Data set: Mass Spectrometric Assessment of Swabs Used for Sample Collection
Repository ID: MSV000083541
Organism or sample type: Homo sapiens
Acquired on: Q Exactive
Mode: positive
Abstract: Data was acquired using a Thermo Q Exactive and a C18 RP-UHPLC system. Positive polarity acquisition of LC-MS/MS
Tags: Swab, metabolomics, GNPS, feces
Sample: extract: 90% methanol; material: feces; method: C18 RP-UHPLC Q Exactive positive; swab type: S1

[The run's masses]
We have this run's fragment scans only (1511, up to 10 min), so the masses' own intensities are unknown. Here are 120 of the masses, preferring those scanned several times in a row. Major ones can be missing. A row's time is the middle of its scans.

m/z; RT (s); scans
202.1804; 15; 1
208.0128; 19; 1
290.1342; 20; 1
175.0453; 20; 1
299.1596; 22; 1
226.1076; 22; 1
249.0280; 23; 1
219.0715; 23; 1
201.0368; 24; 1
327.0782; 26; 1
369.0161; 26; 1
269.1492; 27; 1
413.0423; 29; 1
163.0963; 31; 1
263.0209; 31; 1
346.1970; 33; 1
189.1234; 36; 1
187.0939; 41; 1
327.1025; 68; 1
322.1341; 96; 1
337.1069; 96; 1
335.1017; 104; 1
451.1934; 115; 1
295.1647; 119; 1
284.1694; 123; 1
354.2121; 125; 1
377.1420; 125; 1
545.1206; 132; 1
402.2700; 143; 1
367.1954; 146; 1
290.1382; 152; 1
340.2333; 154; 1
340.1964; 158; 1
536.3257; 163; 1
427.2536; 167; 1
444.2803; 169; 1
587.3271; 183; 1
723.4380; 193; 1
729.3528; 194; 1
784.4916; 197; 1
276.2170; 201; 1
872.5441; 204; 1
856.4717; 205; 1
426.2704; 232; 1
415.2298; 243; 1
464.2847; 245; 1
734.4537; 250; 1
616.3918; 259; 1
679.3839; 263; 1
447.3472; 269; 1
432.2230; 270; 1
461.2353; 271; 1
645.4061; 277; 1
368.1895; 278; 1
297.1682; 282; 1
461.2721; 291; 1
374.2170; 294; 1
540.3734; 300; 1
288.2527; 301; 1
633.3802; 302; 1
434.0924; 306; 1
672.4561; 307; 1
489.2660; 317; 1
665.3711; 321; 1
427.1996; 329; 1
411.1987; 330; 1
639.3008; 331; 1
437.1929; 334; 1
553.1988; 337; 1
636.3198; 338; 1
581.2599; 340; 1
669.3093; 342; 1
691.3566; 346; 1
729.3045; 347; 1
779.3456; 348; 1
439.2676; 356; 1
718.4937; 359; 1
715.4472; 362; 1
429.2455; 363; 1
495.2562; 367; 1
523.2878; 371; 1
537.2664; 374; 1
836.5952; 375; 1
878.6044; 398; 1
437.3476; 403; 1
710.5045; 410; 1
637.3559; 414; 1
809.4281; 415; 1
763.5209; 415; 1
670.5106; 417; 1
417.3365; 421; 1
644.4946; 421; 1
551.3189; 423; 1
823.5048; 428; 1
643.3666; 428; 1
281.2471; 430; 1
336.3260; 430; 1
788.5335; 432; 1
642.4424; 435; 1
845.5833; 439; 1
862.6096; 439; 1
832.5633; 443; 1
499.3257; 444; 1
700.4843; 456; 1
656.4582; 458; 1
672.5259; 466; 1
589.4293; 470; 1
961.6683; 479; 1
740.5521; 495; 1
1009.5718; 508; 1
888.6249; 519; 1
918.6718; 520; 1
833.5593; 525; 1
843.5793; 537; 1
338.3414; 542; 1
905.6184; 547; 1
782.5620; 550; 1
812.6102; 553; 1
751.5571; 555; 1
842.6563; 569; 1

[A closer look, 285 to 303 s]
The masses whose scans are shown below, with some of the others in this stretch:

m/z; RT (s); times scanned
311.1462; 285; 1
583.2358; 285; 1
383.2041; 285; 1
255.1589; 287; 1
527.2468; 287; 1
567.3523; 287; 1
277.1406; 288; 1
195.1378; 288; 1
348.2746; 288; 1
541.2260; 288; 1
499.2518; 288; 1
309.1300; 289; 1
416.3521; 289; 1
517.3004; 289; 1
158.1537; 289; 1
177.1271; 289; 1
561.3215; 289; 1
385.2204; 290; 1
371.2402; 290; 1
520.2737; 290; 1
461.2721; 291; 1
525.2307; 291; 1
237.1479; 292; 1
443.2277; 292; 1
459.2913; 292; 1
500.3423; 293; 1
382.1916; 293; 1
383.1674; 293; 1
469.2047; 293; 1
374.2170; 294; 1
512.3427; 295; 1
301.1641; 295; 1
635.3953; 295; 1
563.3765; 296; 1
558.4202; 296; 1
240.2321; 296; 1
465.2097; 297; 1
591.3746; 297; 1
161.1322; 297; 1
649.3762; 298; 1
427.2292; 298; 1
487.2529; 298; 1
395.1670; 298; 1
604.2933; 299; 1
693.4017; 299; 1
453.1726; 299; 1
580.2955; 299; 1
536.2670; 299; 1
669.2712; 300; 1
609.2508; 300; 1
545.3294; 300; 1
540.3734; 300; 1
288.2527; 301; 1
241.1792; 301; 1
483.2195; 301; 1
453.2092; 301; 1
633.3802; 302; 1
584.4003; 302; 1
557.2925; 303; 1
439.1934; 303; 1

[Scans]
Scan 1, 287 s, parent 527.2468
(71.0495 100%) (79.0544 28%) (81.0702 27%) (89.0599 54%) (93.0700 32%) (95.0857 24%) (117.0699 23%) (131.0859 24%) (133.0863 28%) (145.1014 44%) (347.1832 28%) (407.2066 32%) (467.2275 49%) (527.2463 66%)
Precursor loses C2H4O2 to 467.2275, C6H12O6 to 347.1832. Low-mass fragments fit 145.1014 C11H13+, 93.0700 C7H9+, 89.0599 C4H9O2+, 79.0544 C6H7+, 71.0495 C4H7O+. Formula candidates: C26H39O11+, score 0.25. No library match.

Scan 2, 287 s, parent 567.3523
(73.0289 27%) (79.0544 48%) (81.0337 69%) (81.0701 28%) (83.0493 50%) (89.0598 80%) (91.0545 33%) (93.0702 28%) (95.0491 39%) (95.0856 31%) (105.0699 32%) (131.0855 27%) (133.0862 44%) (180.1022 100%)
Low-mass fragments fit 95.0491 C6H7O+, 89.0598 C4H9O2+, 83.0493 C5H7O+, 81.0337 C5H5O+, 79.0544 C6H7+. Formula: undetermined. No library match.

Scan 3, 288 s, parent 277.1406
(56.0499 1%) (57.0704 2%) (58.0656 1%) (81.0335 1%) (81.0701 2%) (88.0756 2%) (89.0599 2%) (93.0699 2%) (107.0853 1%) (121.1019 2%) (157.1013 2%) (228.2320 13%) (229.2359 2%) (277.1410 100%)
Best ion formula, uncertain: C14H22NaO4+. This scan alone may not settle the call.

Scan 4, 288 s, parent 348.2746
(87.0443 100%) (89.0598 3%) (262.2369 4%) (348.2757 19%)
Best ion formula, uncertain: C18H38NO5+. Confidence 0.58.

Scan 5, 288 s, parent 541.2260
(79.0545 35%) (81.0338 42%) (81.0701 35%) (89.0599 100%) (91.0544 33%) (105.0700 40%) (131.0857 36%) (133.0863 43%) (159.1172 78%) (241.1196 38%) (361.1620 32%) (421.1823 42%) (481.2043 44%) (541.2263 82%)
Precursor loses C2H4O2 to 481.2043, C6H12O6 to 361.1620. Fragment formulas: 481.2043 C22H34NaO10+, 159.1172 C12H15+, 89.0599 C4H9O2+. Best ion formula, uncertain: C24H38NaO12+. Confidence 0.52.

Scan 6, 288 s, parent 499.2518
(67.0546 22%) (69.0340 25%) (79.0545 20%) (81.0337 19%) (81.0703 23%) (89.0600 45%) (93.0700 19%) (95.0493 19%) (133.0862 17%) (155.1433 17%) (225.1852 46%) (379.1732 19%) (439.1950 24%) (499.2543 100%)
Low-mass fragments fit 89.0600 C4H9O2+, 81.0703 C6H9+, 79.0545 C6H7+, 69.0340 C4H5O+, 67.0546 C5H7+. Formula candidates: C25H39O10+, score 0.21. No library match.

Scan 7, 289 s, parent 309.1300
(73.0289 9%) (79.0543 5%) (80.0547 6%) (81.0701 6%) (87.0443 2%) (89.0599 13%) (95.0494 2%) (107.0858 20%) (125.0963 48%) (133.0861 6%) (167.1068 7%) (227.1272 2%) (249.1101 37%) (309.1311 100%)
Precursor loses C2H4O2 to 249.1101. Assigned ions: 249.1101 C12H18NaO4+, 167.1068 C10H15O2+, 125.0963 C8H13O+, 107.0858 C8H11+, 89.0599 C4H9O2+, 73.0289 C3H5O2+. Best ion formula, uncertain: C14H22NaO6+. Confidence 0.53.
Candidates for C14H22O6 [M+Na]+, with the chance of each: CC(=O)OCC=CC(C)(COC(C)=O)C(C)OC(C)=O, p=0.23 | other, p=0.77

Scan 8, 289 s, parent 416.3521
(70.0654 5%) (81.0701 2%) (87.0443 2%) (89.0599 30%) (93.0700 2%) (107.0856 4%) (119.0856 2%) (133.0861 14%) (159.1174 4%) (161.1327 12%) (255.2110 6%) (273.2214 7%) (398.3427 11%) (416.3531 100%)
Precursor loses H2O to 398.3427. Likely Tomatidine, CC1CCC2(NC1)OC1CC3C4CCC5CC(O)CCC5(C)C4CCC3(C)C1C2C or a close isomer (C27H45NO2, [M+H]+). Confidence 0.70.
Candidates for C27H45NO2 [M+H]+, with the chance of each: Tomatidine, CC1CCC2(NC1)OC1CC3C4CCC5CC(O)CCC5(C)C4CCC3(C)C1C2C, p=0.21 | C=C(CN)CCC1OC2CC3C4CCC5CC(O)CCC5(C)C4CCC3(C)C2C1C, p=0.04 | other, p=0.75

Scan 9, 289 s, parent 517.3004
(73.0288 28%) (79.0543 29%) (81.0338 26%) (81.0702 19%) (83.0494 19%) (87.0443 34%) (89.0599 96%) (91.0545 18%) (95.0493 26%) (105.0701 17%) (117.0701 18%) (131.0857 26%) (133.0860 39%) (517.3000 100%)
Low-mass fragments fit 95.0493 C6H7O+, 89.0599 C4H9O2+, 87.0443 C4H7O2+, 79.0543 C6H7+, 73.0288 C3H5O2+. Formula candidates: C26H45O10+, score 0.79. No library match.

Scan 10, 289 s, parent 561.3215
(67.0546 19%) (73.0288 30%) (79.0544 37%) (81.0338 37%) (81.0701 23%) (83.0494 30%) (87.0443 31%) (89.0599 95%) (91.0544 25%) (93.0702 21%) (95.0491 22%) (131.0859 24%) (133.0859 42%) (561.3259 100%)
Best ion formula, uncertain: C26H50NaO11+. This ion alone may not settle the call. Confidence 0.52.

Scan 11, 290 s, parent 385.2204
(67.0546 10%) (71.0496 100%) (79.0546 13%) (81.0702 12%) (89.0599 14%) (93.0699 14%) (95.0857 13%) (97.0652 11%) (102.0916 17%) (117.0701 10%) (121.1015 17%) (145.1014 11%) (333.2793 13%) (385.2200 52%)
Low-mass fragments fit 121.1015 C9H13+, 102.0916 C5H12NO+, 93.0699 C7H9+, 89.0599 C4H9O2+, 71.0496 C4H7O+. Formula: undetermined. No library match.

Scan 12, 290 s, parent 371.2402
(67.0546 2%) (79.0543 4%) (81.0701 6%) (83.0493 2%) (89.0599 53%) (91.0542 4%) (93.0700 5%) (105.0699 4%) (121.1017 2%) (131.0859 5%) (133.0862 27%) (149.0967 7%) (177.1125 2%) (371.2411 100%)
Low-mass fragments fit 149.0967 C10H13O+, 131.0859 C10H11+, 93.0700 C7H9+, 89.0599 C4H9O2+, 81.0701 C6H9+. Formula candidates: C18H36NaO6+, score 0.11. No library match.

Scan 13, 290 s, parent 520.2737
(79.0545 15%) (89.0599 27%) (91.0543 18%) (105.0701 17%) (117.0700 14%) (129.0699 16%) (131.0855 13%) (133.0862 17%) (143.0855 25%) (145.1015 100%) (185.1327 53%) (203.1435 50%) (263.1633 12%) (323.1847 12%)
Ion C24H42NO11+, likely [M+NH4]+ of C24H38O11; structure open. Confidence 0.93.

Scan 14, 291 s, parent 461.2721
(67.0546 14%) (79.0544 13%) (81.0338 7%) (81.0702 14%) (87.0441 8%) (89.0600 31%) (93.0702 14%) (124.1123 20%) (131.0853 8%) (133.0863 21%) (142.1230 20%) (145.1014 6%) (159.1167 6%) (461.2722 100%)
Ion C21H42NaO9+, likely [M+Na]+ of C21H42O9; structure open. This ion alone may not settle the call. Confidence 0.88.

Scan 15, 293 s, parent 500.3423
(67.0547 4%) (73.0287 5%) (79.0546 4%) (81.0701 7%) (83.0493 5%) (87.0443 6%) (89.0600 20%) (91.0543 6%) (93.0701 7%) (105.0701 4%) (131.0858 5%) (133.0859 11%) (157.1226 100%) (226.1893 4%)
Assigned product ions: 157.1226 C9H17O2+, 93.0701 C7H9+, 89.0600 C4H9O2+, 81.0701 C6H9+. Ion C23H50NO10+, likely [M+NH4]+ of C23H46O10; structure open. Confidence 0.97.
Candidates for C23H46O10 [M+NH4]+, with the chance of each: CCCCCCC(=O)OCCOCCOCCOCCOCCOCCOCCOCCO, p=0.43 | other, p=0.57

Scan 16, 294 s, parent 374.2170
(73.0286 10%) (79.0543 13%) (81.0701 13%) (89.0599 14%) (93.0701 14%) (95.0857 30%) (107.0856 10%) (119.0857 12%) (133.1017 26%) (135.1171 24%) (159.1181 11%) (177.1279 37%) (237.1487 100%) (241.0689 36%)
Ion C18H32NO7+, likely [M+NH4]+ of C18H28O7; structure open. Confidence 0.96.

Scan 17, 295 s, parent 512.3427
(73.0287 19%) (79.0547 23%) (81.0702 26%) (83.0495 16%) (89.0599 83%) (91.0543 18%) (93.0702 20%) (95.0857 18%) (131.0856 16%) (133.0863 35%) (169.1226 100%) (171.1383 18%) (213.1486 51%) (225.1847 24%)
Peaks explained: 225.1847 C14H25O2+, 213.1486 C12H21O3+, 169.1226 C10H17O2+, 89.0599 C4H9O2+, 81.0702 C6H9+, 79.0547 C6H7+. Ion C24H50NO10+, likely [M+NH4]+ of C24H46O10; structure open. Confidence 0.89.

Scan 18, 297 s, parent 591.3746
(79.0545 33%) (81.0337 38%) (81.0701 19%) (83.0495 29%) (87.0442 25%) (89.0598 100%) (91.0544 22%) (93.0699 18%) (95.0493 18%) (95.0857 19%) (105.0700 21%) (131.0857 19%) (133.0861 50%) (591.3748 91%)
Formula candidates: C30H55O11+, score 0.53; C31H51N4O7+, score 0.09. The first would be C30H54O11 as [M+H]+. Assuming C30H55O11+: peaks explained: 89.0598 C4H9O2+, 83.0495 C5H7O+, 81.0337 C5H5O+, 79.0545 C6H7+. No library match.

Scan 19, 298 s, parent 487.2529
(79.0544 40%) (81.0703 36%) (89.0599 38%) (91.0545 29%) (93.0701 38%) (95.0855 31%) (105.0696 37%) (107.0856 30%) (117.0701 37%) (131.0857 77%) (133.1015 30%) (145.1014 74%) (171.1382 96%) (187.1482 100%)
Best ion formula, uncertain: C24H39O10+. This ion alone may not settle the call. Confidence 0.67.

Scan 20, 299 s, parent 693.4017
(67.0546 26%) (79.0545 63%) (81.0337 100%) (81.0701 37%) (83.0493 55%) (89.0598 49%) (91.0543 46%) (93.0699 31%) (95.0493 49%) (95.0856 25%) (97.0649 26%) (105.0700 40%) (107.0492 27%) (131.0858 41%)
Tentatively CCCCCCCCCC(=O)OCCOCCOCCOCCOCCOCCOCCOCCOCCOCCOCC(=O)O (C32H62O14, [M+Na]+). Confidence 0.55.
Candidates for C32H62O14 [M+Na]+, with the chance of each: CCCCCCCCCC(=O)OCCOCCOCCOCCOCCOCCOCCOCCOCCOCCOCC(=O)O, p=0.55 | other, p=0.45

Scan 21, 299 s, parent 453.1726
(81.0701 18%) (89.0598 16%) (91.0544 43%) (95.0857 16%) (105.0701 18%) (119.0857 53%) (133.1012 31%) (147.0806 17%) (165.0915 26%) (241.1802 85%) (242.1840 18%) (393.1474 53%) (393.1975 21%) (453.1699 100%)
Low-mass fragments fit 165.0915 C10H13O2+, 119.0857 C9H11+, 105.0701 C8H9+, 91.0544 C7H7+, 81.0701 C6H9+. Formula: undetermined. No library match.

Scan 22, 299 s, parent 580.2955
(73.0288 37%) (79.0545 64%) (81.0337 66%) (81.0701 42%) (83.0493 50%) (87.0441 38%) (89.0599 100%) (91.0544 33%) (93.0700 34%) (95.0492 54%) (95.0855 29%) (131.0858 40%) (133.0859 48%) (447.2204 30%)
Low-mass fragments fit 95.0492 C6H7O+, 89.0599 C4H9O2+, 83.0493 C5H7O+, 81.0337 C5H5O+, 79.0545 C6H7+. Formula candidates: C26H46NO13+, score 0.90. The first would be C26H42O13 as [M+NH4]+. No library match.

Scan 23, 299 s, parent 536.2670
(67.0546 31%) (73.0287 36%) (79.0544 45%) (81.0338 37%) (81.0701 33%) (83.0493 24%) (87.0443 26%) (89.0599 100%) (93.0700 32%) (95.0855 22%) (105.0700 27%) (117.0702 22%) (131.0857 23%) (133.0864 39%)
Best ion formula, uncertain: C24H42NO12+. This scan alone may not settle the call. Confidence 0.51.

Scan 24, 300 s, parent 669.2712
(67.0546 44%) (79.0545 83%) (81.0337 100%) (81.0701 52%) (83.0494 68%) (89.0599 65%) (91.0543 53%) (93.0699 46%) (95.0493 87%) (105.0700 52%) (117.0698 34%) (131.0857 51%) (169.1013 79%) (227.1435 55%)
Best ion formula, uncertain: C30H46NaO15+. This ion alone may not settle the call. Confidence 0.75.

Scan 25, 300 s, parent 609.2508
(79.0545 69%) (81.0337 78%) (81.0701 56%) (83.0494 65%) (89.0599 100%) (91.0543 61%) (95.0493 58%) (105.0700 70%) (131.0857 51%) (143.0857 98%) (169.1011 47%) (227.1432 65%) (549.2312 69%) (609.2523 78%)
Precursor loses C2H4O2 to 549.2312. Fragment formulas: 549.2312 C26H38NaO11+, 143.0857 C11H11+, 105.0700 C8H9+, 89.0599 C4H9O2+, 81.0337 C5H5O+, 79.0545 C6H7+. Ion C28H42NaO13+, likely [M+Na]+ of C28H42O13; structure open. Confidence 0.80.

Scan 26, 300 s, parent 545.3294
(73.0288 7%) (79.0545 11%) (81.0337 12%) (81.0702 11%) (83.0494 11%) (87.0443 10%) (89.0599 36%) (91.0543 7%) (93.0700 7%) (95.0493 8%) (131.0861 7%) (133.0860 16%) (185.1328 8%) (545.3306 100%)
Ion C26H50NaO10+, likely [M+Na]+ of C26H50O10; structure open. This ion alone may not settle the call. Confidence 0.89.

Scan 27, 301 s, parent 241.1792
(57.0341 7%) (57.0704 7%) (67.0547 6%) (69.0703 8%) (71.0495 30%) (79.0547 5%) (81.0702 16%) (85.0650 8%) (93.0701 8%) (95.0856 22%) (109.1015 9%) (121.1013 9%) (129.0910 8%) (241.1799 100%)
Composition C14H25O3+; not identified further. Confidence 0.99.

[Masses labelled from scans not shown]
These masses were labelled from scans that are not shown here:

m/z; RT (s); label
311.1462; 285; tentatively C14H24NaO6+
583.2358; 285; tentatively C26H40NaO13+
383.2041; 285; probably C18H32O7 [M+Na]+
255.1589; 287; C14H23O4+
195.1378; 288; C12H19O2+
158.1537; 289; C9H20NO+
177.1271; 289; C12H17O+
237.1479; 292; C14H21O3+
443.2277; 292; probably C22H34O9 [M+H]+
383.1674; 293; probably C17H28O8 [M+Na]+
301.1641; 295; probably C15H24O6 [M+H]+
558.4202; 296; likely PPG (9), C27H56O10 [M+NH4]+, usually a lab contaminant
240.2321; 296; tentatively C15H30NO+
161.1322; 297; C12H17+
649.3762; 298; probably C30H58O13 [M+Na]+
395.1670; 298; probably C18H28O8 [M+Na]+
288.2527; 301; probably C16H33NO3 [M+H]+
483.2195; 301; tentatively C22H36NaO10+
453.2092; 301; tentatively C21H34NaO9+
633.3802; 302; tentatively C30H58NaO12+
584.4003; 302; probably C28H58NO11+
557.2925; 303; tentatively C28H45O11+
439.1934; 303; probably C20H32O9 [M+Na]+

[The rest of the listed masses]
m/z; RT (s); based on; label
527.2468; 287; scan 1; unknown
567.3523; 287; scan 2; unknown
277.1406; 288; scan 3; tentatively C14H22NaO4+
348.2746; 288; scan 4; tentatively C18H38NO5+
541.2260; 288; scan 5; tentatively C24H38NaO12+
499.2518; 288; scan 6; unknown
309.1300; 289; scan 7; tentatively C14H22NaO6+
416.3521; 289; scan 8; likely Tomatidine or an isomer, C27H45NO2 [M+H]+
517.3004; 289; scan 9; unknown
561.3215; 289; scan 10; tentatively C26H50NaO11+
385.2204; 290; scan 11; unknown
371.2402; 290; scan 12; unknown
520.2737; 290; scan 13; probably C24H38O11 [M+NH4]+
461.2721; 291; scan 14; probably C21H42O9 [M+Na]+
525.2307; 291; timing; probably [M+Na]+ of the molecule that gives 520.2737 (C24H38O11)
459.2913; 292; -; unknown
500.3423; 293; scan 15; probably C23H46O10 [M+NH4]+
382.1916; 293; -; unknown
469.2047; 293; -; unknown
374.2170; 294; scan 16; probably C18H28O7 [M+NH4]+
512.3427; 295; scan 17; probably C24H46O10 [M+NH4]+
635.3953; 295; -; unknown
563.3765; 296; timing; probably [M+Na]+ of the molecule that gives 558.4202 (likely PPG (9)), usually a lab contaminant
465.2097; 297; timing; probably [M+Na]+ of the molecule that gives 443.2277 (C22H34O9)
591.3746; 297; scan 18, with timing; probably [M+H-2H2O]+ of the molecule that gives 649.3762 (C30H58O13)
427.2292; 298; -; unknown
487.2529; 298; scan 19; tentatively C24H39O10+
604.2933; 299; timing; probably [M+NH4]+ of the molecule that gives 609.2508 (C28H42O13)
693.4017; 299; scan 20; tentatively CCCCCCCCCC(=O)OCCOCCOCCOCCOCCOCCOCCOCCOCCOCCOCC(=O)O, C32H62O14 [M+Na]+, usually a lab contaminant
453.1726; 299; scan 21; unknown
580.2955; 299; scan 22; unknown
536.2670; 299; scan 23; tentatively C24H42NO12+
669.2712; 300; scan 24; tentatively C30H46NaO15+
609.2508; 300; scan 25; probably C28H42O13 [M+Na]+
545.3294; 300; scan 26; probably C26H50O10 [M+Na]+
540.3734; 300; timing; probably [M+NH4]+ of the molecule that gives 545.3294 (C26H50O10)
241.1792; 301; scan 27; C14H25O3+

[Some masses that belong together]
- At 290 s, 2 masses probably come from one molecule, C24H38O11: 520.2737 [M+NH4]+ and 525.2307 [M+Na]+.
- At 292 s, 2 masses probably come from one molecule, C22H34O9: 443.2277 [M+H]+ and 465.2097 [M+Na]+.
- At 296 s, 2 masses probably come from one molecule, likely PPG (9) (C27H56O10), usually a lab contaminant: 558.4202 [M+NH4]+ and 563.3765 [M+Na]+.
- At 298 s, 2 masses probably come from one molecule, C30H58O13: 649.3762 [M+Na]+ and 591.3746 [M+H-2H2O]+.
- At 300 s, 2 masses probably come from one molecule, C28H42O13: 609.2508 [M+Na]+ and 604.2933 [M+NH4]+.
- At 300 s, 2 masses probably come from one molecule, C26H50O10: 545.3294 [M+Na]+ and 540.3734 [M+NH4]+.